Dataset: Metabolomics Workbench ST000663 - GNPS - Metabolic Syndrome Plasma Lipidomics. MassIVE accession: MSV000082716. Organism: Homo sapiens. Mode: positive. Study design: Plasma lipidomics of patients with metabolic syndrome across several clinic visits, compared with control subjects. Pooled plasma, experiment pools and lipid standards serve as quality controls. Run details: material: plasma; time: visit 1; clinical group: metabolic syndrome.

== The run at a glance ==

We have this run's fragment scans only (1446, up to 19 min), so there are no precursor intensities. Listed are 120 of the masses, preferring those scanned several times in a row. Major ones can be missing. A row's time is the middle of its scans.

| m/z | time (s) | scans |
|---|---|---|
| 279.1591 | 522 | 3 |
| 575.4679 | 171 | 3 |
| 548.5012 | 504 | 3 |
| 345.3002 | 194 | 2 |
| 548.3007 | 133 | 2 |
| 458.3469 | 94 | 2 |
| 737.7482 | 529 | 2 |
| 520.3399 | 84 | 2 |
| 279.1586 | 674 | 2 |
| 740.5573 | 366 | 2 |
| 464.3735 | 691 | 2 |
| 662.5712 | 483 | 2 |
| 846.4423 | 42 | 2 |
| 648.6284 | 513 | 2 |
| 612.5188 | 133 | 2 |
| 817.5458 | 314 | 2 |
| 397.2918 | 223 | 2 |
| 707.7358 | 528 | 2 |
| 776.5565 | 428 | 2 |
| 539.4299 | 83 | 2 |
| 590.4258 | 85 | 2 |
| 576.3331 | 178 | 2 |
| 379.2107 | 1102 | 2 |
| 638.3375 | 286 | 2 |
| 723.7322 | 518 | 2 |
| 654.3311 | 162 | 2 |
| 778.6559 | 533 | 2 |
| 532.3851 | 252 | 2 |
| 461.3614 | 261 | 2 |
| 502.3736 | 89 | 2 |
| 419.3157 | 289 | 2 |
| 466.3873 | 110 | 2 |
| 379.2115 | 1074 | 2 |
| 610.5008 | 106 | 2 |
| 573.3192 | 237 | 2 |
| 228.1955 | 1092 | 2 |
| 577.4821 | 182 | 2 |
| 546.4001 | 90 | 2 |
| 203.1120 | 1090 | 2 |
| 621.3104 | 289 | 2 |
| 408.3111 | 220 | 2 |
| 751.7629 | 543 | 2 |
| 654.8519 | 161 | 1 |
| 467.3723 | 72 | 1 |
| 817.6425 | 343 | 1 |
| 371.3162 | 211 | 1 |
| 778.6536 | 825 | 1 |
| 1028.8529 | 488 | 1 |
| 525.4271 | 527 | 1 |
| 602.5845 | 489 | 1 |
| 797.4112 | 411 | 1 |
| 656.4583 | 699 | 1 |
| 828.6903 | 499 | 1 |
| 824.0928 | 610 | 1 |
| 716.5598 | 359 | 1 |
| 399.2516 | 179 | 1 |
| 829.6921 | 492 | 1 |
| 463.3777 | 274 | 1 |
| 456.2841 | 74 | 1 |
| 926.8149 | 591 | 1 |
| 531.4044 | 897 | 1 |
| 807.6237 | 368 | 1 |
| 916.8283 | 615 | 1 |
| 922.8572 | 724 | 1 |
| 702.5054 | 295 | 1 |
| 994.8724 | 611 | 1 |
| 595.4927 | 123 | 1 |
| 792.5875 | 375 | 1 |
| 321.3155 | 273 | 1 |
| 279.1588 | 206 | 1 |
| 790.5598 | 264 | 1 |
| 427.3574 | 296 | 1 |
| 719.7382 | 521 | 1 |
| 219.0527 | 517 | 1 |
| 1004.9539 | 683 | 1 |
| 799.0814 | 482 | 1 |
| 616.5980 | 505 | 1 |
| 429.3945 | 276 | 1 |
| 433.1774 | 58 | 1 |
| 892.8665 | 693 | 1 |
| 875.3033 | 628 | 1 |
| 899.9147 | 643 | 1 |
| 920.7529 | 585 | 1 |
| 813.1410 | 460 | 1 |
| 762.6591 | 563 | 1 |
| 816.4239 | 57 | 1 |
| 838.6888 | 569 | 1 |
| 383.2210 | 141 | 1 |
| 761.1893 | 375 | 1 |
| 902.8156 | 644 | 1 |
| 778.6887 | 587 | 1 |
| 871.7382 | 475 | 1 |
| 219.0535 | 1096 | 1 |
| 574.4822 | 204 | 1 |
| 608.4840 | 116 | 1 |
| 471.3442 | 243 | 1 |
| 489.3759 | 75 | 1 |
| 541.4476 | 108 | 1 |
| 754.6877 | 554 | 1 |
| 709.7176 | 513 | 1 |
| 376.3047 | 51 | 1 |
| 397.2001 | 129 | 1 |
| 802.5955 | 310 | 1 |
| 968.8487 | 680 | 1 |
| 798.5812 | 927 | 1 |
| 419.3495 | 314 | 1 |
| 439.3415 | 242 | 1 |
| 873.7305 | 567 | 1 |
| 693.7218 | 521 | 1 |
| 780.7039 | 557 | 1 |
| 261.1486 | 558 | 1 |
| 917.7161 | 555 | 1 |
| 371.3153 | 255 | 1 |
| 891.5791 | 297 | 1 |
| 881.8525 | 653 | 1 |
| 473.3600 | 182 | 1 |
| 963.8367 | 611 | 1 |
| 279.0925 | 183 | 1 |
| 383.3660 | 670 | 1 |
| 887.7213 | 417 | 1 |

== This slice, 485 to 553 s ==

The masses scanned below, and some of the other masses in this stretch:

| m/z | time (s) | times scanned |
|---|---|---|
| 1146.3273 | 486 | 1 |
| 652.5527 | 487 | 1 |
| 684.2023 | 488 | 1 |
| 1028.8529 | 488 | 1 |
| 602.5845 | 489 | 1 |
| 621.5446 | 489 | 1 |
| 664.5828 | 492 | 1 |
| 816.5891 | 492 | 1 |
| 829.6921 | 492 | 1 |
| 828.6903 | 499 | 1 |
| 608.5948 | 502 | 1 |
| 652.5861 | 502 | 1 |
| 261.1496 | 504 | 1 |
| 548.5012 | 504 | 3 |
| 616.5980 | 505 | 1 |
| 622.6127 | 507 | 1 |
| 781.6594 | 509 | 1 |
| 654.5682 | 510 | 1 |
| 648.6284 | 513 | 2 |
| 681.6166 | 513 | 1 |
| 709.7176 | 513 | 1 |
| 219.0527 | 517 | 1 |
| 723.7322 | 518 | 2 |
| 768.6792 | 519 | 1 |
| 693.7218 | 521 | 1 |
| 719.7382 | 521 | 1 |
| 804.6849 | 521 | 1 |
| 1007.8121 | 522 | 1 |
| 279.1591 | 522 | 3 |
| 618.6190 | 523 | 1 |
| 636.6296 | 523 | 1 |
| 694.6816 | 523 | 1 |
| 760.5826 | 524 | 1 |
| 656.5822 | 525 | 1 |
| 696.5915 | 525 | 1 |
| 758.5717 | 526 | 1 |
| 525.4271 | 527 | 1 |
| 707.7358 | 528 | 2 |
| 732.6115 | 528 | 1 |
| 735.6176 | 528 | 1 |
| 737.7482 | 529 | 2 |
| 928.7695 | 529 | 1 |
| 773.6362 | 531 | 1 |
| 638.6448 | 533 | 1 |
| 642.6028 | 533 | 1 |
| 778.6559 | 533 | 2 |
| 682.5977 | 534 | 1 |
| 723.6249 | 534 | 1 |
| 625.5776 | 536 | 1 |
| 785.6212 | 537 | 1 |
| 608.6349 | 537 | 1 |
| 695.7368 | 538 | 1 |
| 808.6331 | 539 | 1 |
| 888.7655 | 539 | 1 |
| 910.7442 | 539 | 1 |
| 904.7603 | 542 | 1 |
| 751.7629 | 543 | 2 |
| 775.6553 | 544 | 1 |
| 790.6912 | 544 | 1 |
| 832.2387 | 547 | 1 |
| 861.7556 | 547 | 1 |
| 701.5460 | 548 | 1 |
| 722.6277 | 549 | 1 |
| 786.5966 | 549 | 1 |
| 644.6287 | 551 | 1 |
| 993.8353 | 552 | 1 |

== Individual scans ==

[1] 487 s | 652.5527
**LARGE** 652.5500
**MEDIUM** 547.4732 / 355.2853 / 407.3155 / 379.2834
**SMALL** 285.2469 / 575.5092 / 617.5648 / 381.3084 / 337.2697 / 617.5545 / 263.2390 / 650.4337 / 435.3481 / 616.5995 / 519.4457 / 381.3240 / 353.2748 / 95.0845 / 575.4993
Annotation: Ion formula C39H74NO6+; adduct and structure open. Class: Glycerolipids.
Annotated peaks:
- 652.5500 C39H74NO6+ (precursor)
- 547.4732 C35H63O4+
- 435.3481 C27H47O4+
- 407.3155 C25H43O4+
- 379.2834 C23H39O4+
- 355.2853 C21H39O4+
- 285.2469 C20H31N+•
- 263.2390 C18H31O+

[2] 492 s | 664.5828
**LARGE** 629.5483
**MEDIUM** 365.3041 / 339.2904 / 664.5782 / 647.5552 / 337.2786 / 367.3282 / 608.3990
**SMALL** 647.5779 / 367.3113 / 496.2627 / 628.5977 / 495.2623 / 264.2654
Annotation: DG 18:1_20:2, C41H74O5, [M+NH4]+; diacylglycerol by its class-specific fragments.
Annotated peaks:
- 629.5483 C41H73O4+ (H2O + NH3 lost)
- 365.3041 C23H41O3+
- 339.2904 C21H39O3+
- 337.2786 C24H35N+•

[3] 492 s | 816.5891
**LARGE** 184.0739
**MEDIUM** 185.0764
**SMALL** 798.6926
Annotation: ether phosphatidylcholine; PC O-40:8; C48H82NO7P; [M+H]+. Sum composition; the individual chains are not resolved.
Annotated peaks:
- 184.0739 C5H15NO4P+

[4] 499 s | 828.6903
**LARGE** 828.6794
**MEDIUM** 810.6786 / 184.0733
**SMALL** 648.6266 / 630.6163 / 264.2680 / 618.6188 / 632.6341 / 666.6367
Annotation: C48H94NO9+ fits the precursor's mass; [M+H]+ of C48H93NO9. Structure not assigned.
Annotated peaks:
- 648.6266 C42H82NO3+
- 632.6341 C42H82NO2+
- 630.6163 C42H80NO2+
- 618.6188 C41H80NO2+
- 264.2680 C18H34N+

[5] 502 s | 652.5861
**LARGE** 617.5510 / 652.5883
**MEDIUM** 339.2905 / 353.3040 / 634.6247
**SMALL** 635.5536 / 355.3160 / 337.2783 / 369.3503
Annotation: C40H78NO5+; most likely C40H74O5 as [M+NH4]+. No structure assigned. Class: Glycerolipids.
Annotated peaks:
- 652.5883 C40H78NO5+ (precursor)
- 617.5510 C40H73O4+ (H2O + NH3 lost)
- 353.3040 C22H41O3+
- 339.2905 C21H39O3+

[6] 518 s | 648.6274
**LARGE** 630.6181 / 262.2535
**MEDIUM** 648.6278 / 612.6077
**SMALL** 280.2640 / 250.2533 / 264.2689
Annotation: Ion formula C42H82NO3+; adduct and structure open. Class: Sphingolipids.
Annotated peaks:
- 648.6278 C42H82NO3+ (precursor)
- 630.6181 C42H80NO2+ (H2O lost)
- 612.6077 C42H78NO+ (2 H2O lost)
- 280.2640 C18H34NO+
- 264.2689 C18H34N+
- 262.2535 C18H32N+
- 250.2533 C17H32N+

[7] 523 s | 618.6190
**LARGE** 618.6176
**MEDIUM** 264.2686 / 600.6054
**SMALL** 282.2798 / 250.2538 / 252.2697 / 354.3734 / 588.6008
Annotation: Ion formula C41H80NO2+; adduct and structure open. Class: Sphingolipids.
Annotated peaks:
- 618.6176 C41H80NO2+ (precursor)
- 354.3734 C23H48NO+
- 282.2798 C18H36NO+
- 264.2686 C18H34N+
- 252.2697 C17H34N+
- 250.2538 C17H32N+

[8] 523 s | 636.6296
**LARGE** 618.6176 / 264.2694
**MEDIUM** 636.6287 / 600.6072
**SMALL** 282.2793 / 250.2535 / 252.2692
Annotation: ceramide; Cer 18:1;O2/23:0; C41H81NO3; [M+H]+. Double-bond positions are not determined.
Annotated peaks:
- 636.6287 C41H82NO3+ (precursor)
- 618.6176 C41H80NO2+ (H2O lost)
- 600.6072 C41H78NO+ (2 H2O lost)
- 282.2793 C18H36NO+
- 264.2694 C18H34N+
- 252.2692 C17H34N+
- 250.2535 C17H32N+

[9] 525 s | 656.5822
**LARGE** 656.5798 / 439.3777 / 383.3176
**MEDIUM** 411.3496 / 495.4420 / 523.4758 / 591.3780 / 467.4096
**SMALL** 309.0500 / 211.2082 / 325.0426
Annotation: Ion formula C39H78NO6+; adduct and structure open. Class: Glycerolipids.
Annotated peaks:
- 656.5798 C39H78NO6+ (precursor)
- 495.4420 C31H59O4+
- 467.4096 C29H55O4+
- 439.3777 C27H51O4+
- 411.3496 C25H47O4+
- 383.3176 C23H43O4+

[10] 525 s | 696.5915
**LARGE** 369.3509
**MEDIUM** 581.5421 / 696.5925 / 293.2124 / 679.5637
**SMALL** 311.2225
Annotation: Ion formula C45H78NO4+; adduct and structure open. Class: Steroids and steroid derivatives.
Annotated peaks:
- 696.5925 C45H78NO4+ (precursor)
- 679.5637 C45H75O4+ (NH3 lost)
- 369.3509 C27H45+
- 311.2225 C18H31O4+
- 293.2124 C18H29O3+

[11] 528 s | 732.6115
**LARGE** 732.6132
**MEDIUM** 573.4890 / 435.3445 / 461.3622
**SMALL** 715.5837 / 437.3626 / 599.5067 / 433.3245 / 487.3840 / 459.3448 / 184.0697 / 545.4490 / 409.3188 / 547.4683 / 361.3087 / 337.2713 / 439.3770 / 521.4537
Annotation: [M+NH4]+ of TG 42:4, C45H78O6 (rule-based lipid annotation).
Annotated peaks:
- 732.6132 C45H82NO6+ (precursor)
- 599.5067 C39H67O4+
- 573.4890 C37H65O4+
- 461.3622 C29H49O4+
- 439.3770 C27H51O4+
- 437.3626 C27H49O4+

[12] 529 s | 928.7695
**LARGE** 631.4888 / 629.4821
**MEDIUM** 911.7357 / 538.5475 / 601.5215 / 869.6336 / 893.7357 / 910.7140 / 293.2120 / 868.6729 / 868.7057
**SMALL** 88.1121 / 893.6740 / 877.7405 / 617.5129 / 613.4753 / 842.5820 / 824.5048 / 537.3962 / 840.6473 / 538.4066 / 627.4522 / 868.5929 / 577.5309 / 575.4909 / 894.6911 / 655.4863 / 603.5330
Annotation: Losses from the precursor: H2O + NH3 to 893.7357. Low-mass fragments fit 88.1121 C5H14N+.

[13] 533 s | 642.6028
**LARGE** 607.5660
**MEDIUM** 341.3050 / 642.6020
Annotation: Level 3: DG 18:0_18:0 | C39H76O5 | [M+NH4]+.
Annotated peaks:
- 642.6020 C39H80NO5+ (precursor)
- 607.5660 C39H75O4+ (H2O + NH3 lost)
- 341.3050 C21H41O3+

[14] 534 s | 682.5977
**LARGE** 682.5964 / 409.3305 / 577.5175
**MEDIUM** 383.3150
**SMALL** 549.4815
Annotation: C41H80NO6+; most likely C41H76O6 as [M+NH4]+. No structure assigned. Class: Glycerolipids.
Annotated peaks:
- 682.5964 C41H80NO6+ (precursor)
- 577.5175 C37H69O4+
- 409.3305 C25H45O4+
- 383.3150 C23H43O4+

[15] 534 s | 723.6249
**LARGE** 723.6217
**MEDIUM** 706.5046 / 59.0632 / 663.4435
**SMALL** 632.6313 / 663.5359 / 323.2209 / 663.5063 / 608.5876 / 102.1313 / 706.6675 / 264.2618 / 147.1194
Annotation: Ion formula probably C43H83N2O6+. Another ion of the same compound would help confirm this.

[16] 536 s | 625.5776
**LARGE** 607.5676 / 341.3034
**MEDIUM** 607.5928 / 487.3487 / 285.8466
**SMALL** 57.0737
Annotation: Comes out with scan 13, and the two masses fit one molecule, C39H76O5, as [M+NH4]+ there and [M+H]+ here. The ion is then C39H77O5+.

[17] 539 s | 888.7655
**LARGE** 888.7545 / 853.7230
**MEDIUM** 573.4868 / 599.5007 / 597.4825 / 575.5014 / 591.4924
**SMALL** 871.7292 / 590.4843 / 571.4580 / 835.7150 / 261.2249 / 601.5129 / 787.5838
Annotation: Ion formula C55H102NO7+; adduct and structure open. A better scan would help confirm this.

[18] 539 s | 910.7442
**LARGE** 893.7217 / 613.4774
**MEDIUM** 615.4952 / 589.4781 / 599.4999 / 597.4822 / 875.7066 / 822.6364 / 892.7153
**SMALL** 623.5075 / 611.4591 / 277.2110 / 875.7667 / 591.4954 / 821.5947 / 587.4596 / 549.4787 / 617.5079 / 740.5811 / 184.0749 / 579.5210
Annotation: Ion formula C57H100NO7+; adduct and structure open. A better scan would help confirm this.

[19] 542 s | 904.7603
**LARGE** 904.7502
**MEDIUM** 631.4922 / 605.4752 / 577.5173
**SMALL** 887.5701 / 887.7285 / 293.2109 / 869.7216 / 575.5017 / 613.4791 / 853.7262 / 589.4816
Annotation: [M+NH4]+ of C55H98O8. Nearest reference: TG 52:4;O2; the fit is partial. Compound class: triacylglycerol.
Annotated peaks:
- 631.4922 C39H67O6+
- 577.5173 C37H69O4+
- 293.2109 C18H29O3+

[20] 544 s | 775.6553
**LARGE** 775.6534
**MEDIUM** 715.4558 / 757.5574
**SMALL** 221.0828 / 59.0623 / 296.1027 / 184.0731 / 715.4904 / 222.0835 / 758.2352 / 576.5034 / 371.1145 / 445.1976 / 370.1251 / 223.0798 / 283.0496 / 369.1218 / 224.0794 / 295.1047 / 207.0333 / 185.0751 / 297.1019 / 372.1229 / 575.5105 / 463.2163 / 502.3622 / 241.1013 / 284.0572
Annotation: Ion formula probably C47H87N2O6+. Another ion of the same compound would help confirm this.

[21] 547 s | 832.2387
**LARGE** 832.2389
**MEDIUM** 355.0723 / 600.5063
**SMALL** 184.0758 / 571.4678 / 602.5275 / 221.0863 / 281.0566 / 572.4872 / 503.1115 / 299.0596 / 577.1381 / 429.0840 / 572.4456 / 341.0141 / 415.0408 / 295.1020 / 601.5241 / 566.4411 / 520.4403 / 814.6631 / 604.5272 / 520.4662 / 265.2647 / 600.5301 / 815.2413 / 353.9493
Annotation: Reads as siloxane background ion. A better scan would help confirm this.

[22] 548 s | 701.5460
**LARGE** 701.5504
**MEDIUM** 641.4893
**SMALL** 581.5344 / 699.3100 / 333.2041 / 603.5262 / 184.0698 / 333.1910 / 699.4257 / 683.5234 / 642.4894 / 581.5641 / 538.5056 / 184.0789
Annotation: Ion formula probably C45H74NaO4+. Another ion of the same compound would help confirm this.

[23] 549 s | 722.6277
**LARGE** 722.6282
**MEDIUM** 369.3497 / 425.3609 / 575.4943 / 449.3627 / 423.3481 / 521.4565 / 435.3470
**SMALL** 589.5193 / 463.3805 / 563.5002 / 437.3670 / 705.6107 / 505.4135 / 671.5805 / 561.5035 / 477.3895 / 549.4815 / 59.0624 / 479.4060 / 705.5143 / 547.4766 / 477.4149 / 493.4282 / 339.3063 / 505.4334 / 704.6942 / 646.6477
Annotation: Ion formula probably C44H84NO6+. Class: Glycerolipids.
Annotated peaks:
- 722.6282 C44H84NO6+ (precursor)
- 589.5193 C38H69O4+
- 575.4943 C36H65NO4+•
- 547.4766 C35H63O4+
- 521.4565 C33H61O4+
- 505.4135 C31H55NO4+•
- 493.4282 C31H57O4+
- 477.4149 C27H57O6+
- 463.3805 C29H51O4+
- 449.3627 C28H49O4+
- 435.3470 C27H47O4+
- 423.3481 C26H47O4+
- 339.3063 C25H39+

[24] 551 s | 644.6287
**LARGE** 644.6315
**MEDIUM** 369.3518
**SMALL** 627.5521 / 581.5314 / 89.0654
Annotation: Ion formula C41H83NNaO2+; adduct and structure open. Another ion of the same compound would help confirm this.

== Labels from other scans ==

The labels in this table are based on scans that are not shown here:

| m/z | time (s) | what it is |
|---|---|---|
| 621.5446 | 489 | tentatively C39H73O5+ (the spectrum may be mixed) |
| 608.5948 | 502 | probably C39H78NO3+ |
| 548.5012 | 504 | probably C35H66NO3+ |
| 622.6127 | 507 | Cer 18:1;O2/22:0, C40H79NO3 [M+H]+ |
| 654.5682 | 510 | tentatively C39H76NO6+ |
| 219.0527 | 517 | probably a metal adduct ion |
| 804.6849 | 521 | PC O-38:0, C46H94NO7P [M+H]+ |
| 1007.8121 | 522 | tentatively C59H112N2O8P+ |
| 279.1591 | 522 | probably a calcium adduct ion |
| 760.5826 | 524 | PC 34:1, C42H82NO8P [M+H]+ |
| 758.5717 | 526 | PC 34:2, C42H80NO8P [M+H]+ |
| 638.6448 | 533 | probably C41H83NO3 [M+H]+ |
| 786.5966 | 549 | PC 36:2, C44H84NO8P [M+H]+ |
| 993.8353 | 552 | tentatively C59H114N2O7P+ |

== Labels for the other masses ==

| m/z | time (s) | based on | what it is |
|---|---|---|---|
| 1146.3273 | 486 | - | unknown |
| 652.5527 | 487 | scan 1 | C39H74NO6+ |
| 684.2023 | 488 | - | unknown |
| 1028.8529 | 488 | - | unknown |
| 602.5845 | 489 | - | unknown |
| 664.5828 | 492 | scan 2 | DG 18:1_20:2, C41H74O5 [M+NH4]+ |
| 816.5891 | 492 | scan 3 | PC O-40:8, C48H82NO7P [M+H]+ |
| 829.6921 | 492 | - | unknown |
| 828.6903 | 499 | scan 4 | probably C48H93NO9 [M+H]+ |
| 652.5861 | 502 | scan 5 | probably C40H74O5 [M+NH4]+ |
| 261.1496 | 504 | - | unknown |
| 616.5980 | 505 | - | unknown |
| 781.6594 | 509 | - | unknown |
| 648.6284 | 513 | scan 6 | C42H82NO3+ |
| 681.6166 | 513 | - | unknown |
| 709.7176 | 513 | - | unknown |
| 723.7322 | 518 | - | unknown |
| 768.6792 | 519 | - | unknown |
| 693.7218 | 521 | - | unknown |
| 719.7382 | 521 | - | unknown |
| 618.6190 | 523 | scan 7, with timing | probably [M+H-H2O]+ of the molecule that gives 636.6296 (Cer 18:1;O2/23:0) |
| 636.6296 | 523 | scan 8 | Cer 18:1;O2/23:0, C41H81NO3 [M+H]+ |
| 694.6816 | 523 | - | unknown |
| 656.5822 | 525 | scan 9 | C39H78NO6+ |
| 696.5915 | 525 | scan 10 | C45H78NO4+ |
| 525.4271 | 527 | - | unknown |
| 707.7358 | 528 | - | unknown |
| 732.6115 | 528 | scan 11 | TG 42:4, C45H78O6 [M+NH4]+ |
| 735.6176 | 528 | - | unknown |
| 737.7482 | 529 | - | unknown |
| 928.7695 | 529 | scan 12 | unknown |
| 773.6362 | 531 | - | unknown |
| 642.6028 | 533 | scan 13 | DG 18:0_18:0, C39H76O5 [M+NH4]+ |
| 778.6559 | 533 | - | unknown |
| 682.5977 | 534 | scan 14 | probably C41H76O6 [M+NH4]+ |
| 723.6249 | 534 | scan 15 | tentatively C43H83N2O6+ |
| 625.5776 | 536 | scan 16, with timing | probably [M+H]+ of the molecule that gives 642.6028 (DG 18:0_18:0) |
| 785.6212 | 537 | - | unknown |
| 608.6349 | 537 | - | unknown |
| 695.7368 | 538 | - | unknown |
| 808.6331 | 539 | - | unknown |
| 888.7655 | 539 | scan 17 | probably C55H102NO7+ |
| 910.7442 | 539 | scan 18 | probably C57H100NO7+ |
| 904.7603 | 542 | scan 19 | tentatively TG 52:4;O2 or an isomer, C55H98O8 [M+NH4]+ |
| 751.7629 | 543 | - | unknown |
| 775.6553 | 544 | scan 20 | tentatively C47H87N2O6+ |
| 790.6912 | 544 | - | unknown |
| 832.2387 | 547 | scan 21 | probably a siloxane background ion |
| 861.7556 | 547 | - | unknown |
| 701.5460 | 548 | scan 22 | tentatively C45H74NaO4+ |
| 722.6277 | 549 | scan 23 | tentatively C44H84NO6+ |
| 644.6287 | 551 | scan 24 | probably C41H83NNaO2+ |

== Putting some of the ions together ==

- At 523 s, 2 masses probably come from one molecule, Cer 18:1;O2/23:0 (C41H81NO3): 636.6296 [M+H]+ and 618.6190 [M+H-H2O]+.
- At 533 s, 2 masses probably come from one molecule, DG 18:0_18:0 (C39H76O5): 642.6028 [M+NH4]+ and 625.5776 [M+H]+.